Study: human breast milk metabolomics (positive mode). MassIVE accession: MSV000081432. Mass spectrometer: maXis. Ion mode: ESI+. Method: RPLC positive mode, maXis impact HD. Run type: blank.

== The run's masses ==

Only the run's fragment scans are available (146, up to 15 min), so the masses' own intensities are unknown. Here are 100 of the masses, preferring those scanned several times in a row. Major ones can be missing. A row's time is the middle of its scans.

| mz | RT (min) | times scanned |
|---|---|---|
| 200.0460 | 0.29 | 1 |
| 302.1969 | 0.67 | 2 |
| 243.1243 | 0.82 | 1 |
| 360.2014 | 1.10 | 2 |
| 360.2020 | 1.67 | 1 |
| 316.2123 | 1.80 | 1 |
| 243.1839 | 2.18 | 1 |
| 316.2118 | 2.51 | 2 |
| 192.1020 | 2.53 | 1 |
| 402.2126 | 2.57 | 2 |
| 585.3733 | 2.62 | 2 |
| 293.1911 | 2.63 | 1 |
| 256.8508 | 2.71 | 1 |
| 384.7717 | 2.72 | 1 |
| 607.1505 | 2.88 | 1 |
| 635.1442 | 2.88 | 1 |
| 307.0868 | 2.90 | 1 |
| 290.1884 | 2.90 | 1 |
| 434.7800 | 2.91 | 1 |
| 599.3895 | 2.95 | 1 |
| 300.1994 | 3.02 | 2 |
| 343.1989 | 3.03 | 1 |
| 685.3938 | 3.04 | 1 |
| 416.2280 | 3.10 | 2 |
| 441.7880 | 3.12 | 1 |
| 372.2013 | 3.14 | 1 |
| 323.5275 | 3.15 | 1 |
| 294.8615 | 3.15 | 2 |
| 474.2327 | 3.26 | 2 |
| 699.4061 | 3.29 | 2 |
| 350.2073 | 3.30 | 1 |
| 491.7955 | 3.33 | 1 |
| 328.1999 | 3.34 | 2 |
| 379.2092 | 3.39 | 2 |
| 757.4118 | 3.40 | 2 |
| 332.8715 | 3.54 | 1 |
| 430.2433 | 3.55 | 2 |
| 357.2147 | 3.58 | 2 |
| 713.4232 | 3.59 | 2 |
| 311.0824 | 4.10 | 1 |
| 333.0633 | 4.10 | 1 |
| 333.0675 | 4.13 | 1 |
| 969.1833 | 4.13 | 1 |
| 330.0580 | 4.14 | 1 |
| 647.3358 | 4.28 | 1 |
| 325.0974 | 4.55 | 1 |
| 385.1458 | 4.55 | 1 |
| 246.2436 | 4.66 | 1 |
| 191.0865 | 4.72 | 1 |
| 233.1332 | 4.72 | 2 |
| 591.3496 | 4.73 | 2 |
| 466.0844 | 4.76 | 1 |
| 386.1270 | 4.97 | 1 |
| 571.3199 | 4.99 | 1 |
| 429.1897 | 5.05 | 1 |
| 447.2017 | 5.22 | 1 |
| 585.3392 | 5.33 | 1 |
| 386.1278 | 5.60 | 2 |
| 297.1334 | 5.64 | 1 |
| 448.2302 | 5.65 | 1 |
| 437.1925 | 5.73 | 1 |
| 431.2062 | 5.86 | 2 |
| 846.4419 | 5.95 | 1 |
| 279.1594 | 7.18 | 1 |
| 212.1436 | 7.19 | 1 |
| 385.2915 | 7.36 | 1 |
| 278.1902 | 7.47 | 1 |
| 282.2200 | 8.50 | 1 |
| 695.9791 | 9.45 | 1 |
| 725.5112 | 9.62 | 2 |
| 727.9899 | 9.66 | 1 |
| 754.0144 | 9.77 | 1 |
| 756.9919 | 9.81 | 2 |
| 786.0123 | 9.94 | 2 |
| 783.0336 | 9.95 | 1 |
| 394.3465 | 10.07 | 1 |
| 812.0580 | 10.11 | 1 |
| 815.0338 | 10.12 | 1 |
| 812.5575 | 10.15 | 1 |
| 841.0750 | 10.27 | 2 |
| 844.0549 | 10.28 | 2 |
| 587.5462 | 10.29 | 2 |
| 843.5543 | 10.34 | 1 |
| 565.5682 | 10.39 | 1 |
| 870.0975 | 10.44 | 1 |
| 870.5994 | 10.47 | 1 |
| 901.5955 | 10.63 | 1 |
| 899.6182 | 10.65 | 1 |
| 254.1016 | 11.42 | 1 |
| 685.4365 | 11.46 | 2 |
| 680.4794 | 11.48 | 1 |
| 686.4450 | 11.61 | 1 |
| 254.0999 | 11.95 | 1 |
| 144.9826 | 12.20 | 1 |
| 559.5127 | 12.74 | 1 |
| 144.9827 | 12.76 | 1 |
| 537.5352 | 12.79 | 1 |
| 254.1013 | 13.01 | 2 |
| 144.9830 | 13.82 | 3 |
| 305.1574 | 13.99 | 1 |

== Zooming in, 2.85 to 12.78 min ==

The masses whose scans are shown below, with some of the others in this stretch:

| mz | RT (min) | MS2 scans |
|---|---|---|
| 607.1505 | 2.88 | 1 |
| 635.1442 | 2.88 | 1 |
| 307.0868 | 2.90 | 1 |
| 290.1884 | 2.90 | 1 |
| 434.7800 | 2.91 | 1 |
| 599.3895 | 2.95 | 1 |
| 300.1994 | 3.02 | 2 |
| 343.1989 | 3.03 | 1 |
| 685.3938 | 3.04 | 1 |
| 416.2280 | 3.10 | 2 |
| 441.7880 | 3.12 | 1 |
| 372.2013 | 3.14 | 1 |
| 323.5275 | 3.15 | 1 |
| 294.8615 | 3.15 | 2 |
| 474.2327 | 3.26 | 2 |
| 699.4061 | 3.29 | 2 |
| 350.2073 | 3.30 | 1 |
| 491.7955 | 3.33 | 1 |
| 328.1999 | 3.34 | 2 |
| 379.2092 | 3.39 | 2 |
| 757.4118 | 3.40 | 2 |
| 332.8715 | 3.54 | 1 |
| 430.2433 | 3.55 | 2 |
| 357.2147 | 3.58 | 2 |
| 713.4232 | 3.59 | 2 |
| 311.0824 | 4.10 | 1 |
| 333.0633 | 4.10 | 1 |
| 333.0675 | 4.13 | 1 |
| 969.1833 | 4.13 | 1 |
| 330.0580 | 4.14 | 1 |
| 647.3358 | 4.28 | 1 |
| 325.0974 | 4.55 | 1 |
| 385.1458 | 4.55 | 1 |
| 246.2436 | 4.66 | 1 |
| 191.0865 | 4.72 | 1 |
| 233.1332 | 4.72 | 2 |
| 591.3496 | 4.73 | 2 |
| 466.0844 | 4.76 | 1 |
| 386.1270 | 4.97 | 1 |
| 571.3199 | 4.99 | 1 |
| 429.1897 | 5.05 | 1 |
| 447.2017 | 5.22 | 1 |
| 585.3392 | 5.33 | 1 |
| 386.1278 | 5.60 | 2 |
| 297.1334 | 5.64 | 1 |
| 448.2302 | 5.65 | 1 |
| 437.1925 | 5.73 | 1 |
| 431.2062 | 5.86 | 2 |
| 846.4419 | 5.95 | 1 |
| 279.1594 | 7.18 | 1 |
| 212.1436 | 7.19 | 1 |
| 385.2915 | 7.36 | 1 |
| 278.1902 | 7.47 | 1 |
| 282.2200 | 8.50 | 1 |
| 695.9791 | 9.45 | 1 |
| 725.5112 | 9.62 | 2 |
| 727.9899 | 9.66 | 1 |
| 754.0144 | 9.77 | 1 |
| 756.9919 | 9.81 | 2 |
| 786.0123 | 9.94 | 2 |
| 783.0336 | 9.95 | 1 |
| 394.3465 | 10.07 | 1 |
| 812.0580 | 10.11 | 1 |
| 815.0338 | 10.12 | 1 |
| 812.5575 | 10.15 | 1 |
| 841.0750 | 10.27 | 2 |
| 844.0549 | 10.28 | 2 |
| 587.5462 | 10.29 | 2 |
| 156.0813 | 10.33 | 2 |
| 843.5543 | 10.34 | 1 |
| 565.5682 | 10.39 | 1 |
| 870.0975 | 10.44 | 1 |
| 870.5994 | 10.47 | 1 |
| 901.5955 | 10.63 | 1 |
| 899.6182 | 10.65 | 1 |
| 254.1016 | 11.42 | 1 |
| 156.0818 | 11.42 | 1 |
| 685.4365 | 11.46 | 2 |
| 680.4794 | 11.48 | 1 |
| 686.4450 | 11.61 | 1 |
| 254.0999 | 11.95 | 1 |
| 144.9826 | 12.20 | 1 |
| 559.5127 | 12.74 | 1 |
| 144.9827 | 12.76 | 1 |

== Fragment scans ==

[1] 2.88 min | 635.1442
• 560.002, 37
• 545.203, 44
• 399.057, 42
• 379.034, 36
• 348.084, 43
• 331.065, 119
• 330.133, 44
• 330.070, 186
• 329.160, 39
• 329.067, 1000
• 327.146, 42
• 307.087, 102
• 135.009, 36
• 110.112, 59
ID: Tentatively Cc1cc(C)nc(NS(=O)(=O)c2ccc(NC=O)cc2)n1 (C13H14N4O3S, [2M+Na]+). Likely class: Benzene and substituted derivatives. This ion alone may not settle the call.

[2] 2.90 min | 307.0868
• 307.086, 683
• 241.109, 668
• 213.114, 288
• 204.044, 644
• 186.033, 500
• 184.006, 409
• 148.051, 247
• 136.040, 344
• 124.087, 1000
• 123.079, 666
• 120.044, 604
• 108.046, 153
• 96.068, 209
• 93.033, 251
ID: Comes out with scan 1, and together they fit one molecule, C13H14N4O3S, as [2M+Na]+ there and [M+H]+ here. [M+H]+ of C13H14N4O3S, probably Cc1cc(C)nc(NS(=O)(=O)c2ccc(NC=O)cc2)n1. Likely class: Benzene and substituted derivatives.
Possible structures for C13H14N4O3S [M+H]+ (probability): Cc1cc(C)nc(NS(=O)(=O)c2ccc(NC=O)cc2)n1 71%; none of these 29%
Fragment ions: 93.033 C6H5O+; 108.046 C6H6NO+; 120.044 C7H6NO+ from *c1ccc(NC=O)cc1; 124.087 C6H10N3+ from *Nc1nc(C)cc(C)n1; 136.040 C7H6NO2+; 148.051 C7H6N3O+; 184.006 C7H6NO3S+ from *S(=O)(=O)c1ccc(NC=O)cc1; 186.033 C6H8N3O2S+ from *S(=O)(=O)Nc1nc(C)cc(C)n1; 204.044 C6H10N3O3S+; 213.114 C12H13N4+ loss of CH2O3S; 241.109 C13H13N4O+ loss of H2O2S; 307.086 C13H15N4O3S+ (precursor)

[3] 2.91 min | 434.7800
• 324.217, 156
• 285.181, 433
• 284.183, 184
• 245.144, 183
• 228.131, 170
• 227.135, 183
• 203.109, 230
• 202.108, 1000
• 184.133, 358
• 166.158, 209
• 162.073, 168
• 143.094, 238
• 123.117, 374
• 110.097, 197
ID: Fragments with one fitting formula: 123.117 C9H15+, 110.097 C7H12N+.

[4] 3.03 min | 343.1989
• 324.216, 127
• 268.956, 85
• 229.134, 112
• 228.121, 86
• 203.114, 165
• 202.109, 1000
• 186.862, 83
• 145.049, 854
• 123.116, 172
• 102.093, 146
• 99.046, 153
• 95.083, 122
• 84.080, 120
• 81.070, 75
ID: Fragments with one fitting formula: 99.046 C5H7O2+, 84.080 C5H10N+.

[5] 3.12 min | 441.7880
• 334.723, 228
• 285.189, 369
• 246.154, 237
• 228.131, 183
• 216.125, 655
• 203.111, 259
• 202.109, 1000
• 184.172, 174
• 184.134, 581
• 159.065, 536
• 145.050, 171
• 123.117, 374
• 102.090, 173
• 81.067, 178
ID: Unassigned.

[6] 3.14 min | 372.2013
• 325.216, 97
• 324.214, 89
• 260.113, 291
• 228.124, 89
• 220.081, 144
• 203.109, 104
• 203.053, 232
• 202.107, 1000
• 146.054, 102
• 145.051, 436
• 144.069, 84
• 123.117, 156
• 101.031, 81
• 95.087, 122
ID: Fragments with one fitting formula: 95.087 C7H11+.

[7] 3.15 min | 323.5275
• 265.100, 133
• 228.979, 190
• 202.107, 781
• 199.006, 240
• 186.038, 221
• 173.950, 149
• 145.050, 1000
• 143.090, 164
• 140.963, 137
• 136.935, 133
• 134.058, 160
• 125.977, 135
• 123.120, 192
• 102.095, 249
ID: Unassigned.

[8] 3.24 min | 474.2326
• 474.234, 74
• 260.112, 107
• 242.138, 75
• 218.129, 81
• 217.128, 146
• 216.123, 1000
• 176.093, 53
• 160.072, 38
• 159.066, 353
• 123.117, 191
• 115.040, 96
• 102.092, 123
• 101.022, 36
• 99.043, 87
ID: Best ion formula, uncertain: C22H36NO10+.
Fragment ions: 99.043 C5H7O2+; 102.092 C5H12NO+; 115.040 C5H7O3+; 123.117 C9H15+; 159.066 C7H11O4+; 176.093 C7H14NO4+; 216.123 C10H18NO4+; 242.138 C12H20NO4+; 260.112 C11H18NO6+; 474.234 C22H36NO10+ (precursor)

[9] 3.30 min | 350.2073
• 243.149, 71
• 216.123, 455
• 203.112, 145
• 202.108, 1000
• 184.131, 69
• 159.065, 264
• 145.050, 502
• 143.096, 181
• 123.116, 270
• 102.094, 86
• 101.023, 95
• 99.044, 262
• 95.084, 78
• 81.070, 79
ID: Fragments with one fitting formula: 81.070 C6H9+. Candidate ion formulas, none certain: C18H28N3O4+ 0.21.

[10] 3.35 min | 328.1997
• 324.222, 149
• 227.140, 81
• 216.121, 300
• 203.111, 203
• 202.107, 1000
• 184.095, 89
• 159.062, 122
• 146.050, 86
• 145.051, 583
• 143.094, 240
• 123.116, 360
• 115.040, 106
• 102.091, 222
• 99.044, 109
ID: Not annotated.

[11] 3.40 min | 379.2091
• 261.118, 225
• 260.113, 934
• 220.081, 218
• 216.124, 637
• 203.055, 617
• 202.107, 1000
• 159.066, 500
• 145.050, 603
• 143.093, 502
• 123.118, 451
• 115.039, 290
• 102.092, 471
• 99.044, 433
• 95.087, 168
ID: Fragments with one fitting formula: 123.118 C9H15+, 95.087 C7H11+. Candidate ion formulas, none certain: C16H31N2O8+ 0.20.

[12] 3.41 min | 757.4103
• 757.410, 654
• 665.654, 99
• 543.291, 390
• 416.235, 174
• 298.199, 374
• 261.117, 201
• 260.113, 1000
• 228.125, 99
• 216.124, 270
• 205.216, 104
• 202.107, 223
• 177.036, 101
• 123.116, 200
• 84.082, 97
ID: Fragments with one fitting formula: 84.082 C5H10N+.

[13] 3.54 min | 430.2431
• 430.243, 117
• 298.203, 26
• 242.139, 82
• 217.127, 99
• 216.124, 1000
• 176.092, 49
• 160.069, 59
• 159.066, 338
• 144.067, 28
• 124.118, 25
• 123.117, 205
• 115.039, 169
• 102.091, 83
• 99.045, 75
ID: [M+H]+ of C21H35NO8, probably COC(=O)CCC(=O)OCCN1C(C)(C)CC(OC(=O)CCC(=O)OC)CC1(C)C. Likely class: Carboxylic acids and derivatives.
Possible structures for C21H35NO8 [M+H]+ (probability): COC(=O)CCC(=O)OCCN1C(C)(C)CC(OC(=O)CCC(=O)OC)CC1(C)C 78%; none of these 22%
Fragment ions: 99.045 C5H7O2+; 102.091 C5H12NO+; 115.039 C5H7O3+ from *C(=O)CCC(=O)OC; 123.117 C9H15+; 159.066 C7H11O4+ from *CCOC(=O)CCC(=O)OC; 176.092 C7H14NO4+; 216.124 C10H18NO4+; 242.139 C12H20NO4+; 430.243 C21H36NO8+ (precursor)

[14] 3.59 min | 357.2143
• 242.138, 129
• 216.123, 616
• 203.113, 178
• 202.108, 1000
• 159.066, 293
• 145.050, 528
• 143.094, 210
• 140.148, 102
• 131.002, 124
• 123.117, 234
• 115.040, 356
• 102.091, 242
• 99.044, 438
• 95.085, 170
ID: Probably not a sample metabolite as such: magnesium adduct ion, MgC17H34N2O2Cl+.

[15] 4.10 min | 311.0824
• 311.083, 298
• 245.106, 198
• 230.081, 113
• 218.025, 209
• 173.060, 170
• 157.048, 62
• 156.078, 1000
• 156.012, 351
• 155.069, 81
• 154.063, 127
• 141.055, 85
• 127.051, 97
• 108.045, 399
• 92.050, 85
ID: Ion formula C12H15N4O4S+; adduct and structure open. Likely class: Benzene and substituted derivatives.
Fragment ions: 92.050 C6H6N+; 108.045 C6H6NO+; 127.051 C5H7N2O2+; 141.055 C7H9O3+; 156.012 C6H6NO2S+; 156.078 C6H10N3O2+; 218.025 C6H8N3O4S+ loss of C6H7N; 245.106 C12H13N4O2+ loss of H2O2S; 311.083 C12H15N4O4S+ (precursor)

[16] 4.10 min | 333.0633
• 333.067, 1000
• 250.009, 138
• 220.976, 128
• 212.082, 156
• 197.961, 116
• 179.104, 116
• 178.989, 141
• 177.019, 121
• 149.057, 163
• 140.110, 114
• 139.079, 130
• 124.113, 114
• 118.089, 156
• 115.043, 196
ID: [M+Na]+ of C12H14N4O4S, probably Sulfadimethoxine, COc1cc(NS(=O)(=O)c2ccc(N)cc2)nc(OC)n1. Likely class: Benzene and substituted derivatives. This ion alone may not settle the call.
Fragment ions: 212.082 C10H11N3NaO+; 333.067 C12H14N4NaO4S+ (precursor)

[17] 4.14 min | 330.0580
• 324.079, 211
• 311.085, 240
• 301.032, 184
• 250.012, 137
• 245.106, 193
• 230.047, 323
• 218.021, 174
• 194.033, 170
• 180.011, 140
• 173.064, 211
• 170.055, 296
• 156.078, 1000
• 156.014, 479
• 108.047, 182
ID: Fragments with one fitting formula: 170.055 C6H8N3O3+. Candidate ion formulas, none certain: C12H16N3O4S2+ 0.26.

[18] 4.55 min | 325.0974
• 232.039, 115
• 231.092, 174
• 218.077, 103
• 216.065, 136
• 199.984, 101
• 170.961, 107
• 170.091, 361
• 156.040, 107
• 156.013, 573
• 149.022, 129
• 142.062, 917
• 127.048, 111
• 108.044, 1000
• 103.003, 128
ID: Ion C13H17N4O4S+, likely [M+H]+ of C13H16N4O4S; structure open. Likely class: Benzene and substituted derivatives.
Fragment ions: 103.003 C3H3O4+; 108.044 C6H6NO+; 142.062 C5H8N3O2+; 156.013 C6H6NO2S+; 156.040 C5H6N3O3+; 216.065 C12H10NO3+; 218.077 C11H12N3S+; 232.039 C7H10N3O4S+ loss of C6H7N

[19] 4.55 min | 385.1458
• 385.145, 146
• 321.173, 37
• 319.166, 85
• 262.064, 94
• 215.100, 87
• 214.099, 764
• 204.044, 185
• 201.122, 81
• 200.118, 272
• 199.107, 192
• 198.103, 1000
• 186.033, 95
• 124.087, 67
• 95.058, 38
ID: Ion C18H21N6O2S+, likely [M+H]+ of C18H20N6O2S; structure open. Likely class: Benzene and substituted derivatives.
Possible structures for C18H20N6O2S [M+H]+ (probability): Cc1cc(C)nc(Nc2ccc(S(=O)(=O)Nc3nc(C)cc(C)n3)cc2)n1 (in silico) 23%; none of these 77%
Fragment ions: 124.087 C6H10N3+; 200.118 C12H14N3+; 214.099 C12H12N3O+; 319.166 C18H19N6+ loss of H2O2S; 385.145 C18H21N6O2S+ (precursor)

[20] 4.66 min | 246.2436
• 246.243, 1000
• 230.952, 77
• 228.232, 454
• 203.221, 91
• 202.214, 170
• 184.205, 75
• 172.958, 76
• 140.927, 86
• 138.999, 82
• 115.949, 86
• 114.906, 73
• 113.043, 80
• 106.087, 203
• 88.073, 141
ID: Ion formula C14H32NO2+; adduct and structure open.

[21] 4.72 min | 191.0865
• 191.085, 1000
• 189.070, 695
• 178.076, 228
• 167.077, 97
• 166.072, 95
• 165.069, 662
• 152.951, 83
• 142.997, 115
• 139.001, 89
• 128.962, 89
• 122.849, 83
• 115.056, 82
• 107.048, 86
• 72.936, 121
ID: Ion formula C15H11+; adduct and structure open. May be an in-source fragment.

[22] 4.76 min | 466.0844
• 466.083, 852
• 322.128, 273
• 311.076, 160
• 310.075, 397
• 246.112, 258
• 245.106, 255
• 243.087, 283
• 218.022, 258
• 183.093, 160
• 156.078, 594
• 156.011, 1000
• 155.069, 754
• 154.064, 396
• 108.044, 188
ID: Best ion formula, uncertain: C18H20N5O6S2+.
Possible structures for C18H19N5O6S2 [M+H]+ (probability): COc1cc(NS(=O)(=O)c2ccc(NS(=O)(=O)c3ccc(N)cc3)cc2)nc(OC)n1 20%; COc1ncnc(NS(=O)(=O)c2ccc(NS(=O)(=O)c3ccc(N)cc3)cc2)c1OC 8%; none of these 72%
Fragment ions: 108.044 C6H6NO+; 154.064 C3H12N3O2S+; 156.011 C6H6NO2S+; 466.083 C18H20N5O6S2+ (precursor)

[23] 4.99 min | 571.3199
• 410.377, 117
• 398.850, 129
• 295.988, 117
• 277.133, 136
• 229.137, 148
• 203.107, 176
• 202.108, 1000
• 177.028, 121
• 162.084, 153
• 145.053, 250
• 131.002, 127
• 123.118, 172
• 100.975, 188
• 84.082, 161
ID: Fragments with one fitting formula: 123.118 C9H15+, 84.082 C5H10N+. Possible markers: 84.082 (lysine or pipecolate immonium).

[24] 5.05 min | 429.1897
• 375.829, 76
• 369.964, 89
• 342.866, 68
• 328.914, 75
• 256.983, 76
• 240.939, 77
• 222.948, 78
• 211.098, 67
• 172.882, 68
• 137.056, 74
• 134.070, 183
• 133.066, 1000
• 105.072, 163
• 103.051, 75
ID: Best ion formula, uncertain: C22H30NaO7+. This ion alone may not settle the call.
Fragment ions: 133.066 C9H9O+; 137.056 C6H10NaO2+; 211.098 C11H15O4+

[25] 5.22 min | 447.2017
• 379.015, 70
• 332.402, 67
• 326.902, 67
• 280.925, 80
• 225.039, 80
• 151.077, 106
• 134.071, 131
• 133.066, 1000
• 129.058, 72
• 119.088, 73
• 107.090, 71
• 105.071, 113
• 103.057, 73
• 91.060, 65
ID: Best ion formula, uncertain: C24H31O8+.
Fragment ions: 105.071 C8H9+; 133.066 C9H9O+; 151.077 C9H11O2+; 225.039 C10H9O6+

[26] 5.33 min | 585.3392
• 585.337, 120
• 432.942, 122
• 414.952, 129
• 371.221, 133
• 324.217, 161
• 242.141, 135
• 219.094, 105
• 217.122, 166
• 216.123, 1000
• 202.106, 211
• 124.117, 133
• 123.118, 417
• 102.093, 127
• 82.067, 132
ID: Fragments with one fitting formula: 123.118 C9H15+, 102.093 C5H12NO+.

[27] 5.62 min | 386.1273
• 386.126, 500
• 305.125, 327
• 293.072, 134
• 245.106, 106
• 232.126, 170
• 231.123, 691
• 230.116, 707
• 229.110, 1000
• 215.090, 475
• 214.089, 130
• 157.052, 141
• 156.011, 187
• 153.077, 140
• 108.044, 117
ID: Ion C18H20N5O3S+, likely [M+H]+ of C18H19N5O3S; structure open.
Possible structures for C18H19N5O3S [M+H]+ (probability): COc1ccc(C)c(Nc2nccnc2NS(=O)(=O)c2cccc(N)c2)c1 14%; none of these 86%
Fragment ions: 108.044 C6H6NO+; 153.077 C6H9N4O+; 156.011 C6H6NO2S+; 157.052 C8H5N4+; 215.090 C14H15S+; 386.126 C18H20N5O3S+ (precursor)

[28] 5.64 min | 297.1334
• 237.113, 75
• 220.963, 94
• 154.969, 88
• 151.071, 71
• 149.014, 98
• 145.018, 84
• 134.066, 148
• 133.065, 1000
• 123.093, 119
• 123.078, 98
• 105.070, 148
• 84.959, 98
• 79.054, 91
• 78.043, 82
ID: Ion C15H21O6+, likely [M+H]+ of C15H20O6; structure open. This scan alone may not settle the call.
Fragment ions: 79.054 C6H7+; 105.070 C8H9+; 133.065 C9H9O+; 237.113 C13H17O4+ loss of C2H4O2

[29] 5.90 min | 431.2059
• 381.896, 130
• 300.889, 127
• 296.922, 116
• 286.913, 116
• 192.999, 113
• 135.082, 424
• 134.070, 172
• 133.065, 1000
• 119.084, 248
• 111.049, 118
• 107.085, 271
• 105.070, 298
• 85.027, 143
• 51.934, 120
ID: Best ion formula, uncertain: C24H31O7+. Much of the strong signal is not assigned to this ion.

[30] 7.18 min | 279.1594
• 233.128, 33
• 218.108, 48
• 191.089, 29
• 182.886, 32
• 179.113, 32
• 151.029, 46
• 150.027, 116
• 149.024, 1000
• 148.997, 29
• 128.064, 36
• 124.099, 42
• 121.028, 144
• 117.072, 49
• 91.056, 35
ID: Ion C16H23O4+, likely [M+H]+ of C16H22O4; structure open. Likely class: Benzene and substituted derivatives.
Possible structures for C16H22O4 [M+H]+ (probability): Butyl isobutyl phthalate, CCCCOC(=O)c1ccccc1C(=O)OCC(C)C 14%; Octyl hydrogen phthalate, CCCCCCCCOC(=O)c1ccccc1C(=O)O 12%; Dibutyl phthalate, CCCCOC(=O)c1ccccc1C(=O)OCCCC 6%; none of these 68%
Fragment ions: 117.072 C9H9+; 121.028 C7H5O2+; 149.024 C8H5O3+

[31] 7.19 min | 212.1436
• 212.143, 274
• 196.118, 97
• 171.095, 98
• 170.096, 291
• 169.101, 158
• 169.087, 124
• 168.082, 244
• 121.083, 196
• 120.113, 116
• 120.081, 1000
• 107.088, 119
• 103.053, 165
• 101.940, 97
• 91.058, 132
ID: Ion C15H18N+, likely [M+H]+ of C15H17N; structure open.
Possible structures for C15H17N [M+H]+ (probability): N-phenyl-4-propan-2-ylaniline, CC(C)c1ccc(Nc2ccccc2)cc1 20%; none of these 80%
Fragment ions: 103.053 C8H7+; 120.081 C8H10N+ loss of C7H8; 168.082 C12H10N+ loss of C3H8; 169.101 C13H13+ loss of C2H5N; 170.096 C12H12N+ loss of C3H6; 212.143 C15H18N+ (precursor)

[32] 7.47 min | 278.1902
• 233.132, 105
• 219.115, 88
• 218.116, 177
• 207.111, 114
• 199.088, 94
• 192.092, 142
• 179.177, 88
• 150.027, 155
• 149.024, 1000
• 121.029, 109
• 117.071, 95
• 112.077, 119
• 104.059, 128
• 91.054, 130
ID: Best ion formula, uncertain: C20H24N+. This scan alone may not settle the call. Much of the strong signal is not assigned to this ion.

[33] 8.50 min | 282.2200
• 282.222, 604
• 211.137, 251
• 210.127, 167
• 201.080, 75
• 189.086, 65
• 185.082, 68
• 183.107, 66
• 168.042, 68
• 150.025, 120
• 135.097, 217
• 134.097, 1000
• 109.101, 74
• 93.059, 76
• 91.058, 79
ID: [M+H]+ of C20H27N; a weak lead is DBDPA, CC(C)(C)c1ccc(Nc2ccc(C(C)(C)C)cc2)cc1 or something close to it.
Possible structures for C20H27N [M+H]+ (probability): DBDPA, CC(C)(C)c1ccc(Nc2ccc(C(C)(C)C)cc2)cc1 43%; N-phenyl-4-(2,4,4-trimethylpentan-2-yl)aniline, CC(C)(C)CC(C)(C)c1ccc(Nc2ccccc2)cc1 20%; none of these 37%
Fragment ions: 109.101 C8H13+; 134.097 C9H12N+; 210.127 C15H16N+ loss of C5H12; 282.222 C20H28N+ (precursor)

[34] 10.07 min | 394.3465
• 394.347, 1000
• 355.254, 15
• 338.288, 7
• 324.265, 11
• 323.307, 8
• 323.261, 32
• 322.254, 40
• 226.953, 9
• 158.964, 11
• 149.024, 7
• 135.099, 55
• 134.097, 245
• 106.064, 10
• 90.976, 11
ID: Ion C28H44N+, likely [M+H]+ of C28H43N; structure open. This scan alone may not settle the call.
Fragment ions: 106.064 C7H8N+; 134.097 C9H12N+; 322.254 C23H32N+ loss of C5H12; 394.347 C28H44N+ (precursor)

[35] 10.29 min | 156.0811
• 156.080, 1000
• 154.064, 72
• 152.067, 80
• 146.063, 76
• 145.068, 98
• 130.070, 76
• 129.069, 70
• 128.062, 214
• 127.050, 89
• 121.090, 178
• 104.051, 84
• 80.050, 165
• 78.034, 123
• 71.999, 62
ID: Ion C11H10N+, likely [M+H]+ of C11H9N; structure open.
Possible structures for C11H9N [M+H]+ (probability): 4-phenylpyridine, c1ccc(-c2ccncc2)cc1 38%; 2-Phenylpyridine, c1ccc(-c2ccccn2)cc1 14%; none of these 48%
Fragment ions: 78.034 C5H4N+ loss of C6H6; 80.050 C5H6N+ loss of C6H4; 104.051 C7H6N+ loss of C4H4; 129.069 C10H9+ loss of HCN; 156.080 C11H10N+ (precursor)

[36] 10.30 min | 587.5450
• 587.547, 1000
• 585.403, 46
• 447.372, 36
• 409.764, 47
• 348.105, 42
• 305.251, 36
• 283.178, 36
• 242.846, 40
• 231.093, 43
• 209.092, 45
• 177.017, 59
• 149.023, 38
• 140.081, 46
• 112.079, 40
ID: Best ion formula, uncertain: C36H72N2NaO2+. This ion alone may not settle the call.

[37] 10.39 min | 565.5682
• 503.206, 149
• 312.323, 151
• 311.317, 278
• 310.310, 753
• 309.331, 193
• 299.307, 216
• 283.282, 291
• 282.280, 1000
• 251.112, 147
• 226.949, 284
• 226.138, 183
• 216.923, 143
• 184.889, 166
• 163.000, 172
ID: Ion formula C36H73N2O2+; adduct and structure open. This scan alone may not settle the call. Much of the strong signal is not assigned to this ion.

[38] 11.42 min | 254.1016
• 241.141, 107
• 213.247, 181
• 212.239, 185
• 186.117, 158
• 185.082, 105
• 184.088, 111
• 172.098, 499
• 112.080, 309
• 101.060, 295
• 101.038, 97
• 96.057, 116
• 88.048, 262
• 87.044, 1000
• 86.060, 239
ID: Ion C10H17NNaO5+, likely [M+Na]+ of C10H17NO5; structure open. Likely class: Carboxylic acids and derivatives. This scan alone may not settle the call.
Possible structures for C10H17NO5 [M+Na]+ (probability): 2-[acetyl(2-acetyloxyethyl)amino]ethyl acetate, CC(=O)OCCN(CCOC(C)=O)C(C)=O 37%; none of these 63%
Fragment ions: 86.060 C4H8NO+; 87.044 C4H7O2+; 101.060 C5H9O2+; 172.098 C8H14NO3+ loss of C2H3NaO2; 185.082 C9H13O4+ loss of CH4NNaO

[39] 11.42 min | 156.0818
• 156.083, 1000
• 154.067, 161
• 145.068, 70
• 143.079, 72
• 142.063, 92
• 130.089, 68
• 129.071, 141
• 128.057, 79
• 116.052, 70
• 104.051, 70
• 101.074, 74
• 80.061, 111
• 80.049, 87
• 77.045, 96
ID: Ion C11H10N+, likely [M+H]+ of C11H9N; structure open.

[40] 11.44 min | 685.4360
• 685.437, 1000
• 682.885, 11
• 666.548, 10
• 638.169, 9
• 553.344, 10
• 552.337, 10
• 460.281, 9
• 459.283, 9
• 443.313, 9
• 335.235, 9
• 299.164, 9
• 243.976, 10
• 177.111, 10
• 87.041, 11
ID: Ion formula C42H63NaO4P+; adduct and structure open. This ion alone may not settle the call.

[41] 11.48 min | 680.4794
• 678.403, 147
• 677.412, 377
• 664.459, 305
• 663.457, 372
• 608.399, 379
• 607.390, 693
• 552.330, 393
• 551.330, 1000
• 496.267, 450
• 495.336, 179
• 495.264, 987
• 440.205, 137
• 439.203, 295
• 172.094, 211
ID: Best ion formula, uncertain: C42H67NO4P+.
Fragment ions: 439.203 C26H32O4P+; 495.264 C30H40O4P+; 551.330 C34H48O4P+; 552.330 C33H47NO4P+; 607.390 C38H56O4P+ loss of C4H11N; 663.457 C42H64O4P+ loss of NH3

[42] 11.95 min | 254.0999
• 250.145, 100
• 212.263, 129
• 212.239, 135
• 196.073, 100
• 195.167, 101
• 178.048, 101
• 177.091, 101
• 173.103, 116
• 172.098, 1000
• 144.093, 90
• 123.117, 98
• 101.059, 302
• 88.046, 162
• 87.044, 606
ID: Ion C10H17NNaO5+, likely [M+Na]+ of C10H17NO5; structure open. Likely class: Carboxylic acids and derivatives. This scan alone may not settle the call.
Possible structures for C10H17NO5 [M+Na]+ (probability): 2-[acetyl(2-acetyloxyethyl)amino]ethyl acetate, CC(=O)OCCN(CCOC(C)=O)C(C)=O 37%; none of these 63%
Fragment ions: 87.044 C4H7O2+; 101.059 C5H9O2+; 123.117 C9H15+; 172.098 C8H14NO3+ loss of C2H3NaO2; 178.048 C7H9NNaO3+ loss of C3H8O2

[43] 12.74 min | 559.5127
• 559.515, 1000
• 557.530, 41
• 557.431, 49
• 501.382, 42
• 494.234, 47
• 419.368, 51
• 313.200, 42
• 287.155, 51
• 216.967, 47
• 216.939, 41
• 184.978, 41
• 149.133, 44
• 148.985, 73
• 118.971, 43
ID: Best ion formula, uncertain: C34H68N2NaO2+. This ion alone may not settle the call.

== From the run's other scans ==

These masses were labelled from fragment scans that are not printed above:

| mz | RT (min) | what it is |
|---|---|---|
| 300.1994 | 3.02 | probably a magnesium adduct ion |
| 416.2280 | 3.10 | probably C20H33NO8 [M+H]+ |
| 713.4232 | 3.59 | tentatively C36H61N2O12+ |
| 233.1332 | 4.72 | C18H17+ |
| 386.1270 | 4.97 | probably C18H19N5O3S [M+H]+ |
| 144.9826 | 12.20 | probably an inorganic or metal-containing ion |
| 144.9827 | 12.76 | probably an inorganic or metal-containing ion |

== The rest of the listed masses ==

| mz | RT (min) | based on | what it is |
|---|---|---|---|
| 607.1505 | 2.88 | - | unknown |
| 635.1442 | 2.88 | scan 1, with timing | probably [2M+Na]+ of the molecule that gives 307.0868 (likely Cc1cc(C)nc(NS(=O)(=O)c2ccc(NC=O)cc2)n1) |
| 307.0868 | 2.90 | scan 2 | likely Cc1cc(C)nc(NS(=O)(=O)c2ccc(NC=O)cc2)n1, C13H14N4O3S [M+H]+ |
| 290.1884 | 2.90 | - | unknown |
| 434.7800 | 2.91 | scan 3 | unknown |
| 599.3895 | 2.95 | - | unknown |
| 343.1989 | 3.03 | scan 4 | unknown |
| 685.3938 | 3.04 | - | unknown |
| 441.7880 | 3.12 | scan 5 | unknown |
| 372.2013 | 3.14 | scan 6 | unknown |
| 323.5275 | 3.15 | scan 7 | unknown |
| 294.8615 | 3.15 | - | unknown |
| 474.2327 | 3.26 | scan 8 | tentatively C22H36NO10+ |
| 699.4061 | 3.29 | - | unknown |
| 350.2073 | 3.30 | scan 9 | unknown |
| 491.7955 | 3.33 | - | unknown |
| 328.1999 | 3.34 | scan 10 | unknown |
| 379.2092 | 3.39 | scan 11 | unknown |
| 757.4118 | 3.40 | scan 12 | unknown |
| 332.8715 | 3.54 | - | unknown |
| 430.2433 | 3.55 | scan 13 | likely COC(=O)CCC(=O)OCCN1C(C)(C)CC(OC(=O)CCC(=O)OC)CC1(C)C, C21H35NO8 [M+H]+, usually a lab contaminant |
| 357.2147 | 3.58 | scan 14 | probably a magnesium adduct ion |
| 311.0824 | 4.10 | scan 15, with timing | probably [M+H]+ of the molecule that gives 333.0633 (likely Sulfadimethoxine), often an added standard |
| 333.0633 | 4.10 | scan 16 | likely Sulfadimethoxine, C12H14N4O4S [M+Na]+, often an added standard |
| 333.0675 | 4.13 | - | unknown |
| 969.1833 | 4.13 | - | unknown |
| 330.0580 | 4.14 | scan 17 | unknown |
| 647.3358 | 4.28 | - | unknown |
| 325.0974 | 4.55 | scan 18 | probably C13H16N4O4S [M+H]+ |
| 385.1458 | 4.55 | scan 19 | probably C18H20N6O2S [M+H]+ |
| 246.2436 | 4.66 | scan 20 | probably C14H32NO2+ |
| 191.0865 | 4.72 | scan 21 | probably C15H11+ |
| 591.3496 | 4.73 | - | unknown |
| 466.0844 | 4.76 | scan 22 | tentatively C18H20N5O6S2+ |
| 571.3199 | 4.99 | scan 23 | unknown |
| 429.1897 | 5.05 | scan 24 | tentatively C22H30NaO7+ |
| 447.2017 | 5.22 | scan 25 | tentatively C24H31O8+ |
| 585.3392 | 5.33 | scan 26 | unknown |
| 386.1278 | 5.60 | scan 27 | probably C18H19N5O3S [M+H]+ |
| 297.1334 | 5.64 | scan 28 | probably C15H20O6 [M+H]+ |
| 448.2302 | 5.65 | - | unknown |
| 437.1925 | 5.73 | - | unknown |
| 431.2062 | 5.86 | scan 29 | tentatively C24H31O7+ (the spectrum may be mixed) |
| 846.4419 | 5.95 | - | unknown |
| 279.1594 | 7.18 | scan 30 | probably C16H22O4 [M+H]+ |
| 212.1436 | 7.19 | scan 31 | probably C15H17N [M+H]+ |
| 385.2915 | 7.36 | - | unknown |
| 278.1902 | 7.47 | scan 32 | tentatively C20H24N+ (the spectrum may be mixed) |
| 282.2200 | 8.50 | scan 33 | tentatively DBDPA or an isomer, C20H27N [M+H]+, usually a lab contaminant |
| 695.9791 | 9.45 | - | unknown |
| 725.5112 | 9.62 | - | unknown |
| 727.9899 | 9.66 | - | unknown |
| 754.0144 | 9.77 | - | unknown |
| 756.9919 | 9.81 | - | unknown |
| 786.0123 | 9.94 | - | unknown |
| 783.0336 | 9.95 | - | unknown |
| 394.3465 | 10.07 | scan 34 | probably C28H43N [M+H]+ |
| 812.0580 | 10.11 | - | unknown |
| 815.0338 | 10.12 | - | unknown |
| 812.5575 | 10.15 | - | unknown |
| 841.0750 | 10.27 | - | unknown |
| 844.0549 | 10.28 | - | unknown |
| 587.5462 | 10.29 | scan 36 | tentatively C36H72N2NaO2+ |
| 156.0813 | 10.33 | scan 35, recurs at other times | probably C11H9N [M+H]+ (perhaps background, or a peak's tail) |
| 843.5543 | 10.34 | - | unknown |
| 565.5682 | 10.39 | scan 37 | probably C36H73N2O2+ (the spectrum may be mixed) |
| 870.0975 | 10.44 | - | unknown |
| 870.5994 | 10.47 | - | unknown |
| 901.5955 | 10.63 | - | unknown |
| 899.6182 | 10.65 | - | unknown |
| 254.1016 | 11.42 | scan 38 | probably C10H17NO5 [M+Na]+ |
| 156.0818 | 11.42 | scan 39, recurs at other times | probably C11H9N [M+H]+ (perhaps background, or a peak's tail) |
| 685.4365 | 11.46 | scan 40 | probably C42H63NaO4P+ |
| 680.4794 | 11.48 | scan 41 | tentatively C42H67NO4P+ |
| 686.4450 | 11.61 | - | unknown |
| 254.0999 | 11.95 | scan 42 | probably C10H17NO5 [M+Na]+ |
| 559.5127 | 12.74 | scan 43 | tentatively C34H68N2NaO2+ |

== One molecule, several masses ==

- At 2.90 min, 2 masses probably come from one molecule, likely Cc1cc(C)nc(NS(=O)(=O)c2ccc(NC=O)cc2)n1 (C13H14N4O3S): 307.0868 [M+H]+ and 635.1442 [2M+Na]+.
- At 4.10 min, 2 masses probably come from one molecule, likely Sulfadimethoxine (C12H14N4O4S), often an added standard: 333.0633 [M+Na]+ and 311.0824 [M+H]+.